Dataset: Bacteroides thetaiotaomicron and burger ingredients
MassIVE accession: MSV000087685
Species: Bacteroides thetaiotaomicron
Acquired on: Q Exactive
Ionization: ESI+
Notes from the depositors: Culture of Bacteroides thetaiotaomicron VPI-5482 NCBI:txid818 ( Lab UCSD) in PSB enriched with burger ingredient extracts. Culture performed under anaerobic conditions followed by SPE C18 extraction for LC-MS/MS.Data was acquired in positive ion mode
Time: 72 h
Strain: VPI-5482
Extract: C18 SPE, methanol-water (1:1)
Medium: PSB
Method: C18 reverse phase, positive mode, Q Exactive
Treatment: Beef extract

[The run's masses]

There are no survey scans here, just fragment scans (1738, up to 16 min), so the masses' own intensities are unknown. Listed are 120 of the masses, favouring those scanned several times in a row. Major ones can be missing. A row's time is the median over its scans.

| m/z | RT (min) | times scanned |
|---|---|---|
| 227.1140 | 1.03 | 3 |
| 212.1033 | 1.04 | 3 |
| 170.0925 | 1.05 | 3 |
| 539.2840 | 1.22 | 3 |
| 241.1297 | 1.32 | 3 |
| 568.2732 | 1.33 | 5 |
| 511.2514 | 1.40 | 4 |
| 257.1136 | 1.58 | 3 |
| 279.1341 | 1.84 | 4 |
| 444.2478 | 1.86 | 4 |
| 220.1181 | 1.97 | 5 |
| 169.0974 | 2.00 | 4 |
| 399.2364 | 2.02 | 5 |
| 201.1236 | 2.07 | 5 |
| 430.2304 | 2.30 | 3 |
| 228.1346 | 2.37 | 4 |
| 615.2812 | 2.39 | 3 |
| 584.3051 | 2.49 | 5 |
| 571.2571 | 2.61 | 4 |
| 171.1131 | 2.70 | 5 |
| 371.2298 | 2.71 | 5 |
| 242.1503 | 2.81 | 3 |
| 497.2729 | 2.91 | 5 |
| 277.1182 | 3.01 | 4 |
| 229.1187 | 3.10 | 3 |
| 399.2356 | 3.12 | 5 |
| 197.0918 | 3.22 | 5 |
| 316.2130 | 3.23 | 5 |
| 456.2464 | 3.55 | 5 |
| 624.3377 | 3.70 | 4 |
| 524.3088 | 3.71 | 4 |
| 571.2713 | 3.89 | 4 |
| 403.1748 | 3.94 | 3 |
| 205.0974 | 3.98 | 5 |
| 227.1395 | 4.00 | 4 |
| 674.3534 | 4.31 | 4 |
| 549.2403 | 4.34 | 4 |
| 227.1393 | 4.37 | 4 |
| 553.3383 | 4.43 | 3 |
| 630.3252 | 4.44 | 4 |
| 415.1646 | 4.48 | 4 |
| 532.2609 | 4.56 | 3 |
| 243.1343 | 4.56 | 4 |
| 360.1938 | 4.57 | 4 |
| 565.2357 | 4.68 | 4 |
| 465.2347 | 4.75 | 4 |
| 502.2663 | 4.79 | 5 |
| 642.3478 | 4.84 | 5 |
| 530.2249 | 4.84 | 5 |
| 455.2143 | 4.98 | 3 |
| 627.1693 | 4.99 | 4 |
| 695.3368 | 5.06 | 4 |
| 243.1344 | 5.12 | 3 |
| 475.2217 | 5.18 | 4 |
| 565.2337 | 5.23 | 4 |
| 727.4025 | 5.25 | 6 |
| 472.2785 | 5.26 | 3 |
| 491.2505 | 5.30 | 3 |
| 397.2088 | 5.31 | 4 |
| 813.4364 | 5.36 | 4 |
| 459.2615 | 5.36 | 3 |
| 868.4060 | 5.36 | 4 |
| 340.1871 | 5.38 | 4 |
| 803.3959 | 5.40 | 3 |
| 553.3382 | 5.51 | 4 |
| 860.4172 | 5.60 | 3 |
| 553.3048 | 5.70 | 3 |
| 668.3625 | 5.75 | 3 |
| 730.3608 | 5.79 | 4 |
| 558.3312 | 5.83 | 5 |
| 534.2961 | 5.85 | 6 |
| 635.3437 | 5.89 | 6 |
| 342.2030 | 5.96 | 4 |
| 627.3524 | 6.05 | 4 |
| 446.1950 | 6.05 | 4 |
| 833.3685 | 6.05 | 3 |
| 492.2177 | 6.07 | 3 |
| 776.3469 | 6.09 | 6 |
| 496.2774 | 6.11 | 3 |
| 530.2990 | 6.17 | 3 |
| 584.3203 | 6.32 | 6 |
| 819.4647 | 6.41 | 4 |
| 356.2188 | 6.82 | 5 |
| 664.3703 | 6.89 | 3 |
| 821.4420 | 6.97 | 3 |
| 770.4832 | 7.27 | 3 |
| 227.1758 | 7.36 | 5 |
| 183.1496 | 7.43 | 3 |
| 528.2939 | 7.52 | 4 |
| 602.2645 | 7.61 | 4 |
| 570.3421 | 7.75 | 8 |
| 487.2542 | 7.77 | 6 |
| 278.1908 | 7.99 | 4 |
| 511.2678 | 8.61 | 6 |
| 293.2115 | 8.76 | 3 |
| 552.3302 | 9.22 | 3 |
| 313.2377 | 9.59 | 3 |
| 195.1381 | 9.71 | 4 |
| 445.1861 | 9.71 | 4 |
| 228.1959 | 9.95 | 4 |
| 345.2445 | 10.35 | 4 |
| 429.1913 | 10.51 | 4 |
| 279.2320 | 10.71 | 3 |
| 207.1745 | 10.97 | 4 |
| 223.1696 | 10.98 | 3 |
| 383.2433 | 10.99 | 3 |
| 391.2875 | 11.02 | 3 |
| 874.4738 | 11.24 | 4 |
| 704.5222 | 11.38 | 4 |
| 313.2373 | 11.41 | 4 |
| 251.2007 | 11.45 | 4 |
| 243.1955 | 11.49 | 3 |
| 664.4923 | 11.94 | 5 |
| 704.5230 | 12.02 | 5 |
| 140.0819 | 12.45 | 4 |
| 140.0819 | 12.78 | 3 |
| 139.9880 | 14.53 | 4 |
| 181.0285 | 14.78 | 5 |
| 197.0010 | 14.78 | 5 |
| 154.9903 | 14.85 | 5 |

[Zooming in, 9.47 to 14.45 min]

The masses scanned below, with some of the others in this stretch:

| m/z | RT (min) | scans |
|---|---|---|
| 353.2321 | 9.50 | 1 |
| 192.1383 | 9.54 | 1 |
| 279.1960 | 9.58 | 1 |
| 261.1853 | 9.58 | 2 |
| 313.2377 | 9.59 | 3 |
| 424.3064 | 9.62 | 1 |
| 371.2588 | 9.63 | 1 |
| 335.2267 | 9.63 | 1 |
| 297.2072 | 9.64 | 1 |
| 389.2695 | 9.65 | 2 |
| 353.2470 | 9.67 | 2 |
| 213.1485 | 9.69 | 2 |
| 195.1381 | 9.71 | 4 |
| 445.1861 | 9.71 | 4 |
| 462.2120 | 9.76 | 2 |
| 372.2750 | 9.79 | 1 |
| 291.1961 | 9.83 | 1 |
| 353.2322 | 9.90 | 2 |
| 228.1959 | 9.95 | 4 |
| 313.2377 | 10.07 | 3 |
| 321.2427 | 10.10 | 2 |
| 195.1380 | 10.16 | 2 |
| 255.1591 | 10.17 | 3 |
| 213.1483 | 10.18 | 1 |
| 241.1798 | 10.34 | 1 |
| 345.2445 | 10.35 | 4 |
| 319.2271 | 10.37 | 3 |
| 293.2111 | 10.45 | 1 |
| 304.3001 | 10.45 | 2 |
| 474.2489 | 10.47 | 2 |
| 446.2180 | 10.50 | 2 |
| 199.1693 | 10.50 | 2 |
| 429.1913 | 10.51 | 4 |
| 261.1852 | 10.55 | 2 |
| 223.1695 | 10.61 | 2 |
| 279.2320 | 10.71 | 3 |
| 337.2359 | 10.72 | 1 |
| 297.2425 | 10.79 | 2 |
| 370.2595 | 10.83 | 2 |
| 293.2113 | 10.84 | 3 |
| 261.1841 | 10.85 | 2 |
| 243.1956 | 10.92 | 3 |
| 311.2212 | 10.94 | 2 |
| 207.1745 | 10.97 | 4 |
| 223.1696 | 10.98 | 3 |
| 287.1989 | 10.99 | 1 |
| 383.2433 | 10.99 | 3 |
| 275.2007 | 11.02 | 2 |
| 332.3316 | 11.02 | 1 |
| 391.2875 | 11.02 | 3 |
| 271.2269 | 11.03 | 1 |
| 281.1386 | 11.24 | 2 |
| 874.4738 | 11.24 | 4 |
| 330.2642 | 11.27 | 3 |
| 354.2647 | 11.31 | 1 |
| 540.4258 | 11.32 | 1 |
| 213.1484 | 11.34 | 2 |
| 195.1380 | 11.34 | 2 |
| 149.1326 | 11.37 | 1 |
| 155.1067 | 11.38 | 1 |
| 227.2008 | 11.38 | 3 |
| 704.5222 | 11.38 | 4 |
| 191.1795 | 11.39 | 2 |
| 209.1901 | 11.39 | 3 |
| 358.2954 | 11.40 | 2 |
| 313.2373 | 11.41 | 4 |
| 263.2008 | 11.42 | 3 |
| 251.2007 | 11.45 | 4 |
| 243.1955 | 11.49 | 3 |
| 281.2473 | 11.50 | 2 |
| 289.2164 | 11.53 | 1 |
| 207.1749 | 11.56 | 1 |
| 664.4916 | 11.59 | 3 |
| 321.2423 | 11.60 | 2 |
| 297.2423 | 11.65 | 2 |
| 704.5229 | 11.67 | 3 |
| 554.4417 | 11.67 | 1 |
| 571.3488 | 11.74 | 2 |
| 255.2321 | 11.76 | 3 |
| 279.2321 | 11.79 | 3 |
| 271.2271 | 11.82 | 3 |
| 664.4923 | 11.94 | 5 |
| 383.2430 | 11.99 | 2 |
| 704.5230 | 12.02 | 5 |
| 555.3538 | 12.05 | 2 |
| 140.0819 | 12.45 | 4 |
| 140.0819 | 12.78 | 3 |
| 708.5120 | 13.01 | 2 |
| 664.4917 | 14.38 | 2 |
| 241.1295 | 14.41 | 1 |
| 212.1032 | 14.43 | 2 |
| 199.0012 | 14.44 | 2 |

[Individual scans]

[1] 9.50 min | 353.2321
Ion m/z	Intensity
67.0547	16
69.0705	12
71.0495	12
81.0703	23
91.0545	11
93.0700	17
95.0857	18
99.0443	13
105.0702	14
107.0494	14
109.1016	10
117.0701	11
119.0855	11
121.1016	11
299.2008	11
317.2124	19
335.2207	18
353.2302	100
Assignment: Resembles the [M+H-H2O]+ spectrum of alprostadil (CCCCCC(O)C=CC1C(O)CC(=O)C1CCCCCCC(=O)O, m/z 337.2373); the precursor differs by +O. That gives C20H33O5+. The scaffold is a hypothesis.
Annotated peaks:
  67.0547: C5H7+
  69.0705: C5H9+
  71.0495: C4H7O+
  81.0703: C6H9+
  91.0545: C7H7+
  93.0700: C7H9+
  95.0857: C7H11+
  99.0443: C5H7O2+
  105.0702: C8H9+
  107.0494: C7H7O+
  109.1016: C8H13+
  117.0701: C9H9+
  119.0855: C9H11+
  121.1016: C9H13+
  299.2008: C20H27O2+ (loss of 3 H2O)
  317.2124: C20H29O3+ (loss of 2 H2O)
  335.2207: C20H31O4+ (loss of H2O)
  353.2302: C20H33O5+ precursor

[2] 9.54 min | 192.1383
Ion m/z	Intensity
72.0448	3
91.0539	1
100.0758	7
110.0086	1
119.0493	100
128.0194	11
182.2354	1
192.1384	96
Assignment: Composition C12H18NO+; not identified further. Confidence 1.00. Likely class: Benzene and substituted derivatives.
Annotated peaks:
  100.0758: C5H10NO+ (loss of C7H8)
  119.0493: C8H7O+ (loss of C4H11N)
  192.1384: C12H18NO+ precursor

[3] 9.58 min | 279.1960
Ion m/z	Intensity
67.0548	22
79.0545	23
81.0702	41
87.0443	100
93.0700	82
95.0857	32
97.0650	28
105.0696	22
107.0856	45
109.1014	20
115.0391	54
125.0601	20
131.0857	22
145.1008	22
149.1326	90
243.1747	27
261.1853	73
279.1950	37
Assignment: Composition C17H27O3+; not identified further. Confidence 0.99.
Annotated peaks:
  67.0548: C5H7+
  79.0545: C6H7+
  81.0702: C6H9+
  87.0443: C4H7O2+
  93.0700: C7H9+
  95.0857: C7H11+
  97.0650: C6H9O+
  105.0696: C8H9+
  107.0856: C8H11+
  109.1014: C8H13+
  115.0391: C5H7O3+
  125.0601: C7H9O2+
  131.0857: C10H11+
  145.1008: C11H13+
  149.1326: C11H17+
  243.1747: C17H23O+ (loss of 2 H2O)
  261.1853: C17H25O2+ (loss of H2O)
  279.1950: C17H27O3+ precursor

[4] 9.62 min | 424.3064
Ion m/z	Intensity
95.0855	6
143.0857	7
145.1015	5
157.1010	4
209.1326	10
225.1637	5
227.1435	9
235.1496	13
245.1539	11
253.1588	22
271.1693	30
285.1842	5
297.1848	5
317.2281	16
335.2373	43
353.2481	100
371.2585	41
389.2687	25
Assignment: [M+NH4]+ of C24H38O5; best candidate, uncertain: 7-Ketodeoxycholic acid, CC(CCC(=O)O)C1CCC2C3C(=O)CC4CC(O)CCC4(C)C3CC(O)C12C. Confidence 0.66. Likely class: Steroids and steroid derivatives.
Annotated peaks:
  95.0855: C7H11+
  143.0857: C11H11+
  145.1015: C11H13+
  209.1326: C16H17+
  225.1637: C17H21+
  227.1435: C16H19O+
  335.2373: C24H31O+
  353.2481: C24H33O2+
  371.2585: C24H35O3+ (loss of 2 H2O + NH3)
  389.2687: C24H37O4+ (loss of H2O + NH3)
Candidates for C24H38O5 [M+NH4]+, with the chance of each:
  0.66 7-Ketodeoxycholic acid, CC(CCC(=O)O)C1CCC2C3C(=O)CC4CC(O)CCC4(C)C3CC(O)C12C
  0.34 not listed

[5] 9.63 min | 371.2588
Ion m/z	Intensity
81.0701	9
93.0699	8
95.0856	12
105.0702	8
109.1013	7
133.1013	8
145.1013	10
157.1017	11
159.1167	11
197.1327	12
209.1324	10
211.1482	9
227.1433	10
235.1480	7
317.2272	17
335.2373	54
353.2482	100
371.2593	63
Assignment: Appears at about the same time as scan 4, and together they fit one molecule, C24H38O5, as [M+NH4]+ there and [M+H-2H2O]+ here. That would make the ion C24H35O3+.
Annotated peaks:
  81.0701: C6H9+
  93.0699: C7H9+
  95.0856: C7H11+
  105.0702: C8H9+
  109.1013: C8H13+
  133.1013: C10H13+
  145.1013: C11H13+
  157.1017: C12H13+
  159.1167: C12H15+
  197.1327: C15H17+
  209.1324: C16H17+
  211.1482: C16H19+
  227.1433: C16H19O+
  317.2272: C24H29+ (loss of 3 H2O)
  335.2373: C24H31O+ (loss of 2 H2O)
  353.2482: C24H33O2+ (loss of H2O)
  371.2593: C24H35O3+ precursor

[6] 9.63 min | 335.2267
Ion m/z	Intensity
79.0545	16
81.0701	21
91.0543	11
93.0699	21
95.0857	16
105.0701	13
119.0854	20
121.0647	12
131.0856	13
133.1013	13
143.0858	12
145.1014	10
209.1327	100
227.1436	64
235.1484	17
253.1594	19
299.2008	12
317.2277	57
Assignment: Low-mass fragments fit 145.1014 C11H13+, 143.0858 C11H11+, 133.1013 C10H13+, 131.0856 C10H11+, 119.0854 C9H11+, 105.0701 C8H9+, 95.0857 C7H11+, 93.0699 C7H9+, 91.0543 C7H7+, 81.0701 C6H9+, 79.0545 C6H7+.

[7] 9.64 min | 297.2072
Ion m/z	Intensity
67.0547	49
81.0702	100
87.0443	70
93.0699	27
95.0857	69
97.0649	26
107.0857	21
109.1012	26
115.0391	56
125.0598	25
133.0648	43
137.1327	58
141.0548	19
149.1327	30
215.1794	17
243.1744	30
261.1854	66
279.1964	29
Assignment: Best ion formula, uncertain: C17H29O4+. Confidence 0.85.
Annotated peaks:
  67.0547: C5H7+
  81.0702: C6H9+
  87.0443: C4H7O2+
  93.0699: C7H9+
  95.0857: C7H11+
  97.0649: C6H9O+
  107.0857: C8H11+
  109.1012: C8H13+
  115.0391: C5H7O3+
  125.0598: C7H9O2+
  133.0648: C9H9O+
  137.1327: C10H17+
  141.0548: C7H9O3+
  149.1327: C11H17+
  215.1794: C16H23+
  243.1744: C17H23O+ (loss of 3 H2O)
  261.1854: C17H25O2+ (loss of 2 H2O)
  279.1964: C17H27O3+ (loss of H2O)

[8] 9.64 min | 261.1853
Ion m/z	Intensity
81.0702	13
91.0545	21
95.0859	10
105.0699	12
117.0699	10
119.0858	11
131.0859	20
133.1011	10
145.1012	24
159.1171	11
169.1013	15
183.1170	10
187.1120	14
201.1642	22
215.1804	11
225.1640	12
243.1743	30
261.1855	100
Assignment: Level 4: C17H25O2+.
Annotated peaks:
  81.0702: C6H9+
  91.0545: C7H7+
  95.0859: C7H11+
  105.0699: C8H9+
  117.0699: C9H9+
  119.0858: C9H11+
  131.0859: C10H11+
  133.1011: C10H13+
  145.1012: C11H13+
  159.1171: C12H15+
  183.1170: C14H15+
  187.1120: C13H15O+ (loss of C4H10O)
  201.1642: C15H21+ (loss of C2H4O2)
  215.1804: C16H23+ (loss of CH2O2)
  225.1640: C17H21+ (loss of 2 H2O)
  243.1743: C17H23O+ (loss of H2O)
  261.1855: C17H25O2+ precursor

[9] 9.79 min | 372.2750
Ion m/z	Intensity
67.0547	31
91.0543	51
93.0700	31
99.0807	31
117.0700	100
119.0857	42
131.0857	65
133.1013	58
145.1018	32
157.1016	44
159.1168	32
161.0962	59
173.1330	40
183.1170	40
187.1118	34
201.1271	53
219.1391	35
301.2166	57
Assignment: Likely formula C20H34O5 ([M+NH4]+, ion C20H38NO5+). Confidence 0.94. Likely class: Fatty Acyls.
Annotated peaks:
  67.0547: C5H7+
  91.0543: C7H7+
  93.0700: C7H9+
  99.0807: C6H11O+
  117.0700: C9H9+
  119.0857: C9H11+
  131.0857: C10H11+
  133.1013: C10H13+
  145.1018: C11H13+
  157.1016: C12H13+
  159.1168: C12H15+
  161.0962: C11H13O+
  173.1330: C13H17+
  183.1170: C14H15+
  187.1118: C13H15O+
  201.1271: C14H17O+
  301.2166: C20H29O2+
Candidates for C20H34O5 [M+NH4]+, with the chance of each:
  0.35 13,14-dihydro-15-keto-PGF2alpha (LMFA03010027), CCCCCC(=O)CCC1C(O)CC(O)C1CC=CCCCC(=O)O
  0.65 not listed

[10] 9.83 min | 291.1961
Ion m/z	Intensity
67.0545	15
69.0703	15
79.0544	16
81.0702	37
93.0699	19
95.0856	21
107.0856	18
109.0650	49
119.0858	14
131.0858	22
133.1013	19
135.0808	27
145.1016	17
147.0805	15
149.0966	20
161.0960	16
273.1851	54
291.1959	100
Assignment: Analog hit: FA 18:3;O2 | [M+H-H2O]+ | delta -2.0157 | -H2. Ion formula C18H27O3+. The formula is firmer than the structure.
Annotated peaks:
  67.0545: C5H7+
  69.0703: C5H9+
  79.0544: C6H7+
  81.0702: C6H9+
  93.0699: C7H9+
  95.0856: C7H11+
  107.0856: C8H11+
  109.0650: C7H9O+
  119.0858: C9H11+
  131.0858: C10H11+
  133.1013: C10H13+
  135.0808: C9H11O+
  145.1016: C11H13+
  147.0805: C10H11O+
  149.0966: C10H13O+
  161.0960: C11H13O+
  273.1851: C18H25O2+ (loss of H2O)
  291.1959: C18H27O3+ precursor

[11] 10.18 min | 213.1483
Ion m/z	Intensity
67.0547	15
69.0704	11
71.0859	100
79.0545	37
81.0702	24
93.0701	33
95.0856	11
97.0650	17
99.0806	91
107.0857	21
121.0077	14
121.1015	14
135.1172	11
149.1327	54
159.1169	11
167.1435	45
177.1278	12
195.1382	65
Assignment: Level 3: related to FA 18:2;O, with -C6H12 (-84.0939 Da). So [M+H]+ of C12H20O3. Treat the relationship as a lead only.
Annotated peaks:
  67.0547: C5H7+
  69.0704: C5H9+
  71.0859: C5H11+
  79.0545: C6H7+
  81.0702: C6H9+
  93.0701: C7H9+
  95.0856: C7H11+
  97.0650: C6H9O+
  99.0806: C6H11O+
  107.0857: C8H11+
  121.1015: C9H13+ (loss of C3H8O3)
  135.1172: C10H15+ (loss of C2H6O3)
  149.1327: C11H17+ (loss of CH2O2 + H2O)
  159.1169: C12H15+ (loss of 3 H2O)
  167.1435: C11H19O+ (loss of CH2O2)
  177.1278: C12H17O+ (loss of 2 H2O)
  195.1382: C12H19O2+ (loss of H2O)

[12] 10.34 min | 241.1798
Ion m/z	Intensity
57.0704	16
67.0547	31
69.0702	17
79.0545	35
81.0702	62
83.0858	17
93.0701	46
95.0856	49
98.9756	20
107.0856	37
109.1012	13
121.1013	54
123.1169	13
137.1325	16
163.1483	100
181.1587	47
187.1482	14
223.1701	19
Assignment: Level 3: related to the [M+H-H2O]+ ion of 12-Hydroxy lauric acid, O=C(O)CCCCCCCCCCCO, with +C2H2O (+42.0106 Da). That gives C14H25O3+. Treat the relationship as a lead only.
Annotated peaks:
  57.0704: C4H9+
  67.0547: C5H7+
  69.0702: C5H9+
  79.0545: C6H7+
  81.0702: C6H9+
  83.0858: C6H11+
  93.0701: C7H9+
  95.0856: C7H11+
  107.0856: C8H11+
  109.1012: C8H13+
  121.1013: C9H13+
  123.1169: C9H15+
  137.1325: C10H17+
  163.1483: C12H19+ (loss of C2H6O3)
  181.1587: C12H21O+ (loss of C2H4O2)
  223.1701: C14H23O2+ (loss of H2O)

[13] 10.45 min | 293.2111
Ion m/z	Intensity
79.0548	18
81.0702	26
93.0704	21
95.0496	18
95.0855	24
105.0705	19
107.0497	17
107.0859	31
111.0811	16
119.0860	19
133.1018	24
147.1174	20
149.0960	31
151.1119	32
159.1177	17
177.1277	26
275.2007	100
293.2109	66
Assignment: A weak lead: FA 18:4;O, C18H28O3, [M+H]+. Confidence 0.58.
Annotated peaks:
  79.0548: C6H7+
  81.0702: C6H9+
  93.0704: C7H9+
  95.0496: C6H7O+
  95.0855: C7H11+
  105.0705: C8H9+
  107.0497: C7H7O+
  107.0859: C8H11+
  111.0811: C7H11O+
  119.0860: C9H11+
  133.1018: C10H13+
  147.1174: C11H15+
  149.0960: C10H13O+
  151.1119: C10H15O+
  159.1177: C12H15+
  177.1277: C12H17O+
  275.2007: C18H27O2+ (loss of H2O)
  293.2109: C18H29O3+ precursor

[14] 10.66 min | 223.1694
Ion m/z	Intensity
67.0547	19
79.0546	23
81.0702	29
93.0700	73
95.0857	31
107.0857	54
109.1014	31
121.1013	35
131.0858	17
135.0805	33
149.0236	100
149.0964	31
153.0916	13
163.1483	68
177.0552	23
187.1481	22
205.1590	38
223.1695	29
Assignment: Composition C14H23O2+; not identified further. Confidence 1.00.
Annotated peaks:
  67.0547: C5H7+
  79.0546: C6H7+
  81.0702: C6H9+
  93.0700: C7H9+
  95.0857: C7H11+
  107.0857: C8H11+
  109.1014: C8H13+
  121.1013: C9H13+
  135.0805: C9H11O+ (loss of C5H12O)
  149.0964: C10H13O+ (loss of C4H10O)
  153.0916: C9H13O2+ (loss of C5H10)
  163.1483: C12H19+ (loss of C2H4O2)
  187.1481: C14H19+ (loss of 2 H2O)
  205.1590: C14H21O+ (loss of H2O)
  223.1695: C14H23O2+ precursor

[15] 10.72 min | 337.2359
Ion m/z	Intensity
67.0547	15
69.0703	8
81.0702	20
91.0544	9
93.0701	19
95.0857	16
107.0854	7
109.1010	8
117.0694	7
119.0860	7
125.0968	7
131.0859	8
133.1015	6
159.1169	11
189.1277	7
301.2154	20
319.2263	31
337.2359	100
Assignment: Composition C20H33O4+; not identified further. Confidence 1.00.
Annotated peaks:
  67.0547: C5H7+
  69.0703: C5H9+
  81.0702: C6H9+
  91.0544: C7H7+
  93.0701: C7H9+
  95.0857: C7H11+
  107.0854: C8H11+
  109.1010: C8H13+
  117.0694: C9H9+
  119.0860: C9H11+
  125.0968: C8H13O+
  131.0859: C10H11+
  133.1015: C10H13+
  159.1169: C12H15+
  189.1277: C13H17O+
  301.2154: C20H29O2+ (loss of 2 H2O)
  319.2263: C20H31O3+ (loss of H2O)
  337.2359: C20H33O4+ precursor

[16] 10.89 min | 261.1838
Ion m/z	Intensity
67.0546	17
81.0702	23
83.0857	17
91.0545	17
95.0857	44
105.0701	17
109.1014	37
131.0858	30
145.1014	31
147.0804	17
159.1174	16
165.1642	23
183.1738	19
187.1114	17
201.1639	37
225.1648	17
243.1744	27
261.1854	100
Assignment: Formula only (level 4): C17H24O2, [M+H]+.
Annotated peaks:
  67.0546: C5H7+
  81.0702: C6H9+
  83.0857: C6H11+
  91.0545: C7H7+
  95.0857: C7H11+
  105.0701: C8H9+
  109.1014: C8H13+
  131.0858: C10H11+
  145.1014: C11H13+
  147.0804: C10H11O+
  159.1174: C12H15+
  165.1642: C12H21+ (loss of C5H4O2)
  187.1114: C13H15O+ (loss of C4H10O)
  201.1639: C15H21+ (loss of C2H4O2)
  225.1648: C17H21+ (loss of 2 H2O)
  243.1744: C17H23O+ (loss of H2O)
  261.1854: C17H25O2+ precursor

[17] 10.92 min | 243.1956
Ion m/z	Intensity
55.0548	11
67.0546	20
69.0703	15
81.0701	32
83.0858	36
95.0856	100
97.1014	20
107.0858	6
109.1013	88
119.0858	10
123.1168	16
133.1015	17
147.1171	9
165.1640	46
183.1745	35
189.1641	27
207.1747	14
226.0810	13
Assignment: Composition C14H27O3+; not identified further. Confidence 1.00.
Annotated peaks:
  55.0548: C4H7+
  67.0546: C5H7+
  69.0703: C5H9+
  81.0701: C6H9+
  83.0858: C6H11+
  95.0856: C7H11+
  97.1014: C7H13+
  107.0858: C8H11+
  109.1013: C8H13+
  119.0858: C9H11+
  123.1168: C9H15+
  133.1015: C10H13+
  147.1171: C11H15+
  165.1640: C12H21+ (loss of C2H6O3)
  183.1745: C12H23O+ (loss of C2H4O2)
  189.1641: C14H21+ (loss of 3 H2O)
  207.1747: C14H23O+ (loss of 2 H2O)
Candidates for C14H26O3 [M+H]+, with the chance of each:
  0.15 [(Z)-12-hydroxydodec-9-enyl] acetate, CC(=O)OCCCCCCCCC=CCCO
  0.85 not listed

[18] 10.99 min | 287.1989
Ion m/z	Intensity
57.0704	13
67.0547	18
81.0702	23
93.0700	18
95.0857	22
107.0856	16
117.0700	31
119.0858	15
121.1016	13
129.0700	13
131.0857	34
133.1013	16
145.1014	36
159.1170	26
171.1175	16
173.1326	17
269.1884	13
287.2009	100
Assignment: Composition C19H27O2+; not identified further. Confidence 1.00.
Annotated peaks:
  57.0704: C4H9+
  67.0547: C5H7+
  81.0702: C6H9+
  93.0700: C7H9+
  95.0857: C7H11+
  107.0856: C8H11+
  117.0700: C9H9+
  119.0858: C9H11+
  121.1016: C9H13+
  129.0700: C10H9+
  131.0857: C10H11+
  133.1013: C10H13+
  145.1014: C11H13+
  159.1170: C12H15+
  171.1175: C13H15+
  173.1326: C13H17+
  287.2009: C19H27O2+ precursor

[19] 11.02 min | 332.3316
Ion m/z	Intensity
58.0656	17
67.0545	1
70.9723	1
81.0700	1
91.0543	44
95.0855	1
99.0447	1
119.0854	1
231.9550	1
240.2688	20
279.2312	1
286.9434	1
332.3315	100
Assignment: Composition C23H42N+; not identified further. Confidence 1.00. Likely class: Benzene and substituted derivatives.
Annotated peaks:
  58.0656: C3H8N+
  91.0543: C7H7+
  240.2688: C16H34N+ (loss of C7H8)
  332.3315: C23H42N+ precursor

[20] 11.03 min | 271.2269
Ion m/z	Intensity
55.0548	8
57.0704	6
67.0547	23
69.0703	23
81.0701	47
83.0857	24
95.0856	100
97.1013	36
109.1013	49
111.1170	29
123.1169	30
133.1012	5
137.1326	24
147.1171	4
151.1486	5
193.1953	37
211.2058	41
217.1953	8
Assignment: Likely formula C16H30O3 ([M+H]+, ion C16H31O3+). Confidence 0.92. Likely class: Fatty Acyls.
Annotated peaks:
  55.0548: C4H7+
  57.0704: C4H9+
  67.0547: C5H7+
  69.0703: C5H9+
  81.0701: C6H9+
  83.0857: C6H11+
  95.0856: C7H11+
  97.1013: C7H13+
  109.1013: C8H13+
  111.1170: C8H15+
  123.1169: C9H15+
  133.1012: C10H13+
  137.1326: C10H17+
  147.1171: C11H15+
  151.1486: C11H19+
  193.1953: C14H25+ (loss of C2H6O3)
  211.2058: C14H27O+ (loss of C2H4O2)
  217.1953: C16H25+ (loss of 3 H2O)

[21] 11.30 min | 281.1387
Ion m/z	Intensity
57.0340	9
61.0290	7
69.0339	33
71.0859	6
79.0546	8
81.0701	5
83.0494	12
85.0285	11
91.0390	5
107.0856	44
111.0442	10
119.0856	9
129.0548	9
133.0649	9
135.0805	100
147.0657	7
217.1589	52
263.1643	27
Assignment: Composition C15H21O5+; not identified further. Confidence 0.97.
Annotated peaks:
  57.0340: C3H5O+
  61.0290: C2H5O2+
  69.0339: C4H5O+
  71.0859: C5H11+
  79.0546: C6H7+
  81.0701: C6H9+
  83.0494: C5H7O+
  85.0285: C4H5O2+
  91.0390: C3H7O3+
  107.0856: C8H11+
  111.0442: C6H7O2+
  119.0856: C9H11+
  129.0548: C6H9O3+
  133.0649: C9H9O+
  135.0805: C9H11O+
  147.0657: C6H11O4+

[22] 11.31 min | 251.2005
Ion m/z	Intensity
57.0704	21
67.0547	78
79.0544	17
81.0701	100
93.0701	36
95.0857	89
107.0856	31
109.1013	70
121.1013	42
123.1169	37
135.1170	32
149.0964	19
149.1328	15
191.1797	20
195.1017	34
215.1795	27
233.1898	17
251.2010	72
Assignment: Composition C16H27O2+; not identified further. Confidence 1.00. Likely class: Fatty Acyls.
Annotated peaks:
  57.0704: C4H9+
  67.0547: C5H7+
  79.0544: C6H7+
  81.0701: C6H9+
  93.0701: C7H9+
  95.0857: C7H11+
  107.0856: C8H11+
  109.1013: C8H13+
  121.1013: C9H13+
  123.1169: C9H15+
  135.1170: C10H15+
  149.0964: C10H13O+
  149.1328: C11H17+
  191.1797: C14H23+ (loss of C2H4O2)
  215.1795: C16H23+ (loss of 2 H2O)
  233.1898: C16H25O+ (loss of H2O)
  251.2010: C16H27O2+ precursor

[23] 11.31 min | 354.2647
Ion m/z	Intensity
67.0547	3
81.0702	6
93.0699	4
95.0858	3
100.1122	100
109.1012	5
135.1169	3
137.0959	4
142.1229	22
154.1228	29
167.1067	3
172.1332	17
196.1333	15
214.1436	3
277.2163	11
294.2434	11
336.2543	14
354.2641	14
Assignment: Composition C20H36NO4+; not identified further. Confidence 0.98.
Annotated peaks:
  81.0702: C6H9+
  100.1122: C6H14N+
  109.1012: C8H13+
  137.0959: C9H13O+
  142.1229: C8H16NO+
  154.1228: C9H16NO+
  172.1332: C9H18NO2+
  196.1333: C11H18NO2+
  277.2163: C18H29O2+ (loss of C2H7NO2)
  294.2434: C18H32NO2+ (loss of C2H4O2)
  336.2543: C20H34NO3+ (loss of H2O)
  354.2641: C20H36NO4+ precursor

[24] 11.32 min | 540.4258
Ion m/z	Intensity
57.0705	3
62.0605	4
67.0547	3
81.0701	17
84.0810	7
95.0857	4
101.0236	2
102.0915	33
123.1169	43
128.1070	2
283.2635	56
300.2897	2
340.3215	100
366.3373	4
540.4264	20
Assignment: Composition C31H58NO6+; not identified further. Confidence 0.99. Likely class: Fatty Acyls.
Annotated peaks:
  81.0701: C6H9+
  84.0810: C5H10N+
  102.0915: C5H12NO+
  123.1169: C9H15+
  283.2635: C18H35O2+
  340.3215: C21H42NO2+
  540.4264: C31H58NO6+ precursor

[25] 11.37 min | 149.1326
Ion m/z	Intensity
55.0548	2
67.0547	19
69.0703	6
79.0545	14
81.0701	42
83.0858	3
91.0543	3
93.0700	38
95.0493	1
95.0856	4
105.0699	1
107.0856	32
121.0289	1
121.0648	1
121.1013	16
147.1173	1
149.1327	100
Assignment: Composition C11H17+; not identified further. Confidence 1.00.
Annotated peaks:
  55.0548: C4H7+ (loss of C7H10)
  67.0547: C5H7+ (loss of C6H10)
  69.0703: C5H9+ (loss of C6H8)
  79.0545: C6H7+ (loss of C5H10)
  81.0701: C6H9+ (loss of C5H8)
  83.0858: C6H11+ (loss of C5H6)
  91.0543: C7H7+ (loss of C4H10)
  93.0700: C7H9+ (loss of C4H8)
  95.0856: C7H11+ (loss of C4H6)
  107.0856: C8H11+ (loss of C3H6)
  121.1013: C9H13+ (loss of C2H4)
  149.1327: C11H17+ precursor

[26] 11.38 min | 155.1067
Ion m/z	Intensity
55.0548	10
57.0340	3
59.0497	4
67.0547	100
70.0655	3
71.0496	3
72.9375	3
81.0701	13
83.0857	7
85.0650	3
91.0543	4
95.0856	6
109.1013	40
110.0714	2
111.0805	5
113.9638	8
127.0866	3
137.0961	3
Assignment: Composition C9H15O2+; not identified further. Confidence 1.00.
Annotated peaks:
  55.0548: C4H7+
  59.0497: C3H7O+ (loss of C6H8O)
  67.0547: C5H7+ (loss of C4H8O2)
  81.0701: C6H9+ (loss of C3H6O2)
  83.0857: C6H11+ (loss of C3H4O2)
  91.0543: C7H7+
  95.0856: C7H11+ (loss of C2H4O2)
  109.1013: C8H13+ (loss of CH2O2)
  111.0805: C7H11O+ (loss of C2H4O)

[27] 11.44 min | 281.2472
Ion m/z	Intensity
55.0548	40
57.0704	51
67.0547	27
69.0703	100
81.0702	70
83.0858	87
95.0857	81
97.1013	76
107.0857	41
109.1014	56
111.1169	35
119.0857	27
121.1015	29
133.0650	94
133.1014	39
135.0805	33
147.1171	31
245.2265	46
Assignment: Composition C18H33O2+; not identified further. Confidence 1.00. Likely class: Fatty Acyls.
Annotated peaks:
  55.0548: C4H7+
  57.0704: C4H9+
  67.0547: C5H7+
  69.0703: C5H9+
  81.0702: C6H9+
  83.0858: C6H11+
  95.0857: C7H11+
  97.1013: C7H13+
  107.0857: C8H11+
  109.1014: C8H13+
  111.1169: C8H15+
  119.0857: C9H11+
  121.1015: C9H13+
  133.1014: C10H13+
  135.0805: C9H11O+
  147.1171: C11H15+
  245.2265: C18H29+ (loss of 2 H2O)

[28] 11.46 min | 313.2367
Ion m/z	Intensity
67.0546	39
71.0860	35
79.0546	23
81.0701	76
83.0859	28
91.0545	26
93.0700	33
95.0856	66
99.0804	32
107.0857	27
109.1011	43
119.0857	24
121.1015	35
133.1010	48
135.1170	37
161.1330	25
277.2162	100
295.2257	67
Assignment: Composition C18H33O4+; not identified further. Confidence 1.00.
Annotated peaks:
  67.0546: C5H7+
  71.0860: C5H11+
  79.0546: C6H7+
  81.0701: C6H9+
  83.0859: C6H11+
  91.0545: C7H7+
  93.0700: C7H9+
  95.0856: C7H11+
  99.0804: C6H11O+
  107.0857: C8H11+
  109.1011: C8H13+
  119.0857: C9H11+
  121.1015: C9H13+
  133.1010: C10H13+
  135.1170: C10H15+
  161.1330: C12H17+
  277.2162: C18H29O2+ (loss of 2 H2O)

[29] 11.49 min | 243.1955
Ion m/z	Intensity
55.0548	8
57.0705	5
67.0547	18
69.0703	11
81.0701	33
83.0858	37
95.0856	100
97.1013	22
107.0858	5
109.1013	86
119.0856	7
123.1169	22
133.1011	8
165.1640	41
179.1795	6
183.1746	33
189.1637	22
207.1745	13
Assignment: Composition C14H27O3+; not identified further. Confidence 1.00.
Annotated peaks:
  55.0548: C4H7+
  57.0705: C4H9+
  67.0547: C5H7+
  69.0703: C5H9+
  81.0701: C6H9+
  83.0858: C6H11+
  95.0856: C7H11+
  97.1013: C7H13+
  107.0858: C8H11+
  109.1013: C8H13+
  119.0856: C9H11+
  123.1169: C9H15+
  133.1011: C10H13+
  165.1640: C12H21+ (loss of C2H6O3)
  179.1795: C13H23+ (loss of CH2O2 + H2O)
  183.1746: C12H23O+ (loss of C2H4O2)
  189.1637: C14H21+ (loss of 3 H2O)
  207.1745: C14H23O+ (loss of 2 H2O)
Candidates for C14H26O3 [M+H]+, with the chance of each:
  0.15 [(Z)-12-hydroxydodec-9-enyl] acetate, CC(=O)OCCCCCCCCC=CCCO
  0.85 not listed

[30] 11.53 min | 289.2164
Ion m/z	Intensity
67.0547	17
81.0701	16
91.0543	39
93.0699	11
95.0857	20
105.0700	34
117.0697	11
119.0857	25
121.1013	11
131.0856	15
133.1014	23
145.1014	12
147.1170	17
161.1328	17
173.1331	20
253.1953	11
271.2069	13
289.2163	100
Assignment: Composition C19H29O2+; not identified further. Confidence 1.00.
Annotated peaks:
  67.0547: C5H7+
  81.0701: C6H9+
  91.0543: C7H7+
  93.0699: C7H9+
  95.0857: C7H11+
  105.0700: C8H9+
  117.0697: C9H9+
  119.0857: C9H11+
  121.1013: C9H13+
  131.0856: C10H11+
  133.1014: C10H13+
  145.1014: C11H13+
  147.1170: C11H15+
  161.1328: C12H17+
  173.1331: C13H17+
  253.1953: C19H25+ (loss of 2 H2O)
  271.2069: C19H27O+ (loss of H2O)
  289.2163: C19H29O2+ precursor

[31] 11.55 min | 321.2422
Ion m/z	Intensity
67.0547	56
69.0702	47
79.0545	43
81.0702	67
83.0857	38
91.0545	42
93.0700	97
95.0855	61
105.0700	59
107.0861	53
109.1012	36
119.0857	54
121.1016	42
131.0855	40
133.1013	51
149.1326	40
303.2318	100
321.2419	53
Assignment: Likely formula C20H32O3 ([M+H]+, ion C20H33O3+). Confidence 0.81.
Annotated peaks:
  67.0547: C5H7+
  69.0702: C5H9+
  79.0545: C6H7+
  81.0702: C6H9+
  83.0857: C6H11+
  91.0545: C7H7+
  93.0700: C7H9+
  95.0855: C7H11+
  105.0700: C8H9+
  107.0861: C8H11+
  109.1012: C8H13+
  119.0857: C9H11+
  121.1016: C9H13+
  131.0855: C10H11+
  133.1013: C10H13+
  149.1326: C11H17+
  303.2318: C20H31O2+ (loss of H2O)
  321.2419: C20H33O3+ precursor

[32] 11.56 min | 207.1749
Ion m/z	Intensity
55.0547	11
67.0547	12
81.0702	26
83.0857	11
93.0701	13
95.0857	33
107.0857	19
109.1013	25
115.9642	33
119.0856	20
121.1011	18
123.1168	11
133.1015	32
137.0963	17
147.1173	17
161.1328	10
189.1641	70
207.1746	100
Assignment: Composition C14H23O+; not identified further. Confidence 1.00.
Annotated peaks:
  55.0547: C4H7+
  67.0547: C5H7+
  81.0702: C6H9+
  83.0857: C6H11+
  93.0701: C7H9+
  95.0857: C7H11+
  107.0857: C8H11+
  109.1013: C8H13+ (loss of C6H10O)
  119.0856: C9H11+ (loss of C5H12O)
  121.1011: C9H13+ (loss of C5H10O)
  123.1168: C9H15+ (loss of C5H8O)
  133.1015: C10H13+ (loss of C4H10O)
  137.0963: C9H13O+ (loss of C5H10)
  147.1173: C11H15+ (loss of C3H8O)
  161.1328: C12H17+ (loss of C2H6O)
  189.1641: C14H21+ (loss of H2O)
  207.1746: C14H23O+ precursor

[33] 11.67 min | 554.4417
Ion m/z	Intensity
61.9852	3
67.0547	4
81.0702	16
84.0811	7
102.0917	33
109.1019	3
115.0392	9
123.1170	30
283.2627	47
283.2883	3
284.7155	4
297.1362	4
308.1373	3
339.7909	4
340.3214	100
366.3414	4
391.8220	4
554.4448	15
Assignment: Composition C32H60NO6+; not identified further. Confidence 0.96. Likely class: Fatty Acyls.
Annotated peaks:
  81.0702: C6H9+
  84.0811: C5H10N+
  102.0917: C5H12NO+
  115.0392: C5H7O3+
  123.1170: C9H15+
  283.2627: C18H35O2+
  340.3214: C21H42NO2+
  554.4448: C32H60NO6+ precursor

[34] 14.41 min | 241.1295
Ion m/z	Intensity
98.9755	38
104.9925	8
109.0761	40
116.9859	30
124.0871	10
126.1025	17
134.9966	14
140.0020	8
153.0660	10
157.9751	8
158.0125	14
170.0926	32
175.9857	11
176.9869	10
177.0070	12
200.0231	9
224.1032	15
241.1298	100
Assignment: Anserine, Cn1cncc1CC(NC(=O)CCN)C(=O)O or a close isomer (C10H16N4O3, [M+H]+).

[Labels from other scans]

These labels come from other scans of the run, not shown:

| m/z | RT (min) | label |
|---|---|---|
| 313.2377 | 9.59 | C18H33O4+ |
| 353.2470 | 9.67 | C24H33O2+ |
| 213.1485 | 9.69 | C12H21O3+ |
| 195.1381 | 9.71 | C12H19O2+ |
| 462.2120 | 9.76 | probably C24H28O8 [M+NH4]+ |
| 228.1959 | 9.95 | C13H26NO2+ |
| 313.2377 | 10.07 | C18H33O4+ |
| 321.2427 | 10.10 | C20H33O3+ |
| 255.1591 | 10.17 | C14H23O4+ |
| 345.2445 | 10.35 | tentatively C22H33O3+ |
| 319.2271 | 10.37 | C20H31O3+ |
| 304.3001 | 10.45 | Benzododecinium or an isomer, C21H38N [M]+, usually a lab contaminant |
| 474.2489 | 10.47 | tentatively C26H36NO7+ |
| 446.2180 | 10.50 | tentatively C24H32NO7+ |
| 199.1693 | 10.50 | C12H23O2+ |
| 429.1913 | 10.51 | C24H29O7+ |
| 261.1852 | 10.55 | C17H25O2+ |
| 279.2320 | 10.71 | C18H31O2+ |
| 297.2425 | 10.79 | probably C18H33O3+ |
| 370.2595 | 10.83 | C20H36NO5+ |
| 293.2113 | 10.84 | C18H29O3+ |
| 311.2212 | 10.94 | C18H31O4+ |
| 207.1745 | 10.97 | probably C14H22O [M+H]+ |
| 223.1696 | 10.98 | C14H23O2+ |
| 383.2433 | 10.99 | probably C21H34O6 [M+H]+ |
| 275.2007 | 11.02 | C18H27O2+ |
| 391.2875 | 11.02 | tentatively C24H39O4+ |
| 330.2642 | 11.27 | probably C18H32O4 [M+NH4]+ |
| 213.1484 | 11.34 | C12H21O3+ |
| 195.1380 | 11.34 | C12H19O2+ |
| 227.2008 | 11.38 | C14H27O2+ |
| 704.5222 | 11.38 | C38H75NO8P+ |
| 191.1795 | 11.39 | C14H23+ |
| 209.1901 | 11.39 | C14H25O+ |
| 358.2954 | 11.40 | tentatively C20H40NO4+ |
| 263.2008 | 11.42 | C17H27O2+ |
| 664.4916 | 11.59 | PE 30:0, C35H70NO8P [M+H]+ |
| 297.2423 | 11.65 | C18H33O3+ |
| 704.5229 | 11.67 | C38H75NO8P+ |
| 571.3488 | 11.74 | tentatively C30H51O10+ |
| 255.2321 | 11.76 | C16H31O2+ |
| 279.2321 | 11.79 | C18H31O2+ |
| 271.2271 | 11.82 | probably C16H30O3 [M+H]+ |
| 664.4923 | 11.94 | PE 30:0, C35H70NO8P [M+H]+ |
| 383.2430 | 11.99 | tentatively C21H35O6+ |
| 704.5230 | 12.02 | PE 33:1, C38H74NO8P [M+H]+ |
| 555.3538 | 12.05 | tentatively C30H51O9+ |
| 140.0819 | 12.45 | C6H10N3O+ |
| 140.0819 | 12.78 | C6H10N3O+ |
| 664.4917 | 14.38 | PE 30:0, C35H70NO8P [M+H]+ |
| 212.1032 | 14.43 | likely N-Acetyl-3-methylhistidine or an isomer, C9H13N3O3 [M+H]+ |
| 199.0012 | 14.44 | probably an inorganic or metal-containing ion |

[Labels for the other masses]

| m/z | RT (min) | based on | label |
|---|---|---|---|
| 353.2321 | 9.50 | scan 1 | C20H33O5+ |
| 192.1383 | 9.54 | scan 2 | C12H18NO+ |
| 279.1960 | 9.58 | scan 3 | C17H27O3+ |
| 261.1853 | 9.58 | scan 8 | C17H25O2+ |
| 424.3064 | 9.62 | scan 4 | tentatively 7-Ketodeoxycholic acid, C24H38O5 [M+NH4]+ |
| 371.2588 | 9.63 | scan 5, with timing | probably [M+H-2H2O]+ of the molecule that gives 424.3064 (tentatively 7-Ketodeoxycholic acid) |
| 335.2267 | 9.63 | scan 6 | unknown |
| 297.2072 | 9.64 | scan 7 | tentatively C17H29O4+ |
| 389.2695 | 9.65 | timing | probably [M+H-H2O]+ of the molecule that gives 424.3064 (tentatively 7-Ketodeoxycholic acid) |
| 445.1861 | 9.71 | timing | probably [M+H]+ of the molecule that gives 462.2120 (C24H28O8) |
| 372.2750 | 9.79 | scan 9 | probably C20H34O5 [M+NH4]+ |
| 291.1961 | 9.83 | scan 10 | C18H27O3+ |
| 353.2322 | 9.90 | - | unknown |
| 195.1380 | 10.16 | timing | probably [M+H-H2O]+ of the molecule that gives 213.1483 (C12H20O3) |
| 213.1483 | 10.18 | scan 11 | probably C12H20O3 [M+H]+ |
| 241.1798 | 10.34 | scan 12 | C14H25O3+ |
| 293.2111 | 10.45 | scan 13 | tentatively FA 18:4;O, C18H28O3 [M+H]+ |
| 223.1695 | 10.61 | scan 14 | C14H23O2+ |
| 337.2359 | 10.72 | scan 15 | C20H33O4+ |
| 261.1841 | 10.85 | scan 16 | probably C17H24O2 [M+H]+ |
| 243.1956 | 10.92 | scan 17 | C14H27O3+ |
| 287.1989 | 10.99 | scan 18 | C19H27O2+ |
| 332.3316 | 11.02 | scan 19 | C23H42N+ |
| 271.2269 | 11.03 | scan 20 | probably C16H30O3 [M+H]+ |
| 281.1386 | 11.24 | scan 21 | C15H21O5+ |
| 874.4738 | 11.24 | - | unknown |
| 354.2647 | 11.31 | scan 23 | C20H36NO4+ |
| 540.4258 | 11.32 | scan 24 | C31H58NO6+ |
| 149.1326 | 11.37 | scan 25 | C11H17+ |
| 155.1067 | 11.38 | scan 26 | C9H15O2+ |
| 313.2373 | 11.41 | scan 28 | C18H33O4+ |
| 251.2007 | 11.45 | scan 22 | C16H27O2+ |
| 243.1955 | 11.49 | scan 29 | C14H27O3+ |
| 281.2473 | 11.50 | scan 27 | C18H33O2+ |
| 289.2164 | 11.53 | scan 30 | C19H29O2+ |
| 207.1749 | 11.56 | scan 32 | C14H23O+ |
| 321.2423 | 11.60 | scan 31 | probably C20H32O3 [M+H]+ |
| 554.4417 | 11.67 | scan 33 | C32H60NO6+ |
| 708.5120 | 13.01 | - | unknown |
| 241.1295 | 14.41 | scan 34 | likely Anserine or an isomer, C10H16N4O3 [M+H]+ |

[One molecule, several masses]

- At 9.62 min, 3 masses probably come from one molecule, tentatively 7-Ketodeoxycholic acid (C24H38O5): 424.3064 [M+NH4]+, 389.2695 [M+H-H2O]+ and 371.2588 [M+H-2H2O]+.
- At 9.76 min, 2 masses probably come from one molecule, C24H28O8: 462.2120 [M+NH4]+ and 445.1861 [M+H]+.
- At 10.18 min, 2 masses probably come from one molecule, C12H20O3: 213.1483 [M+H]+ and 195.1380 [M+H-H2O]+.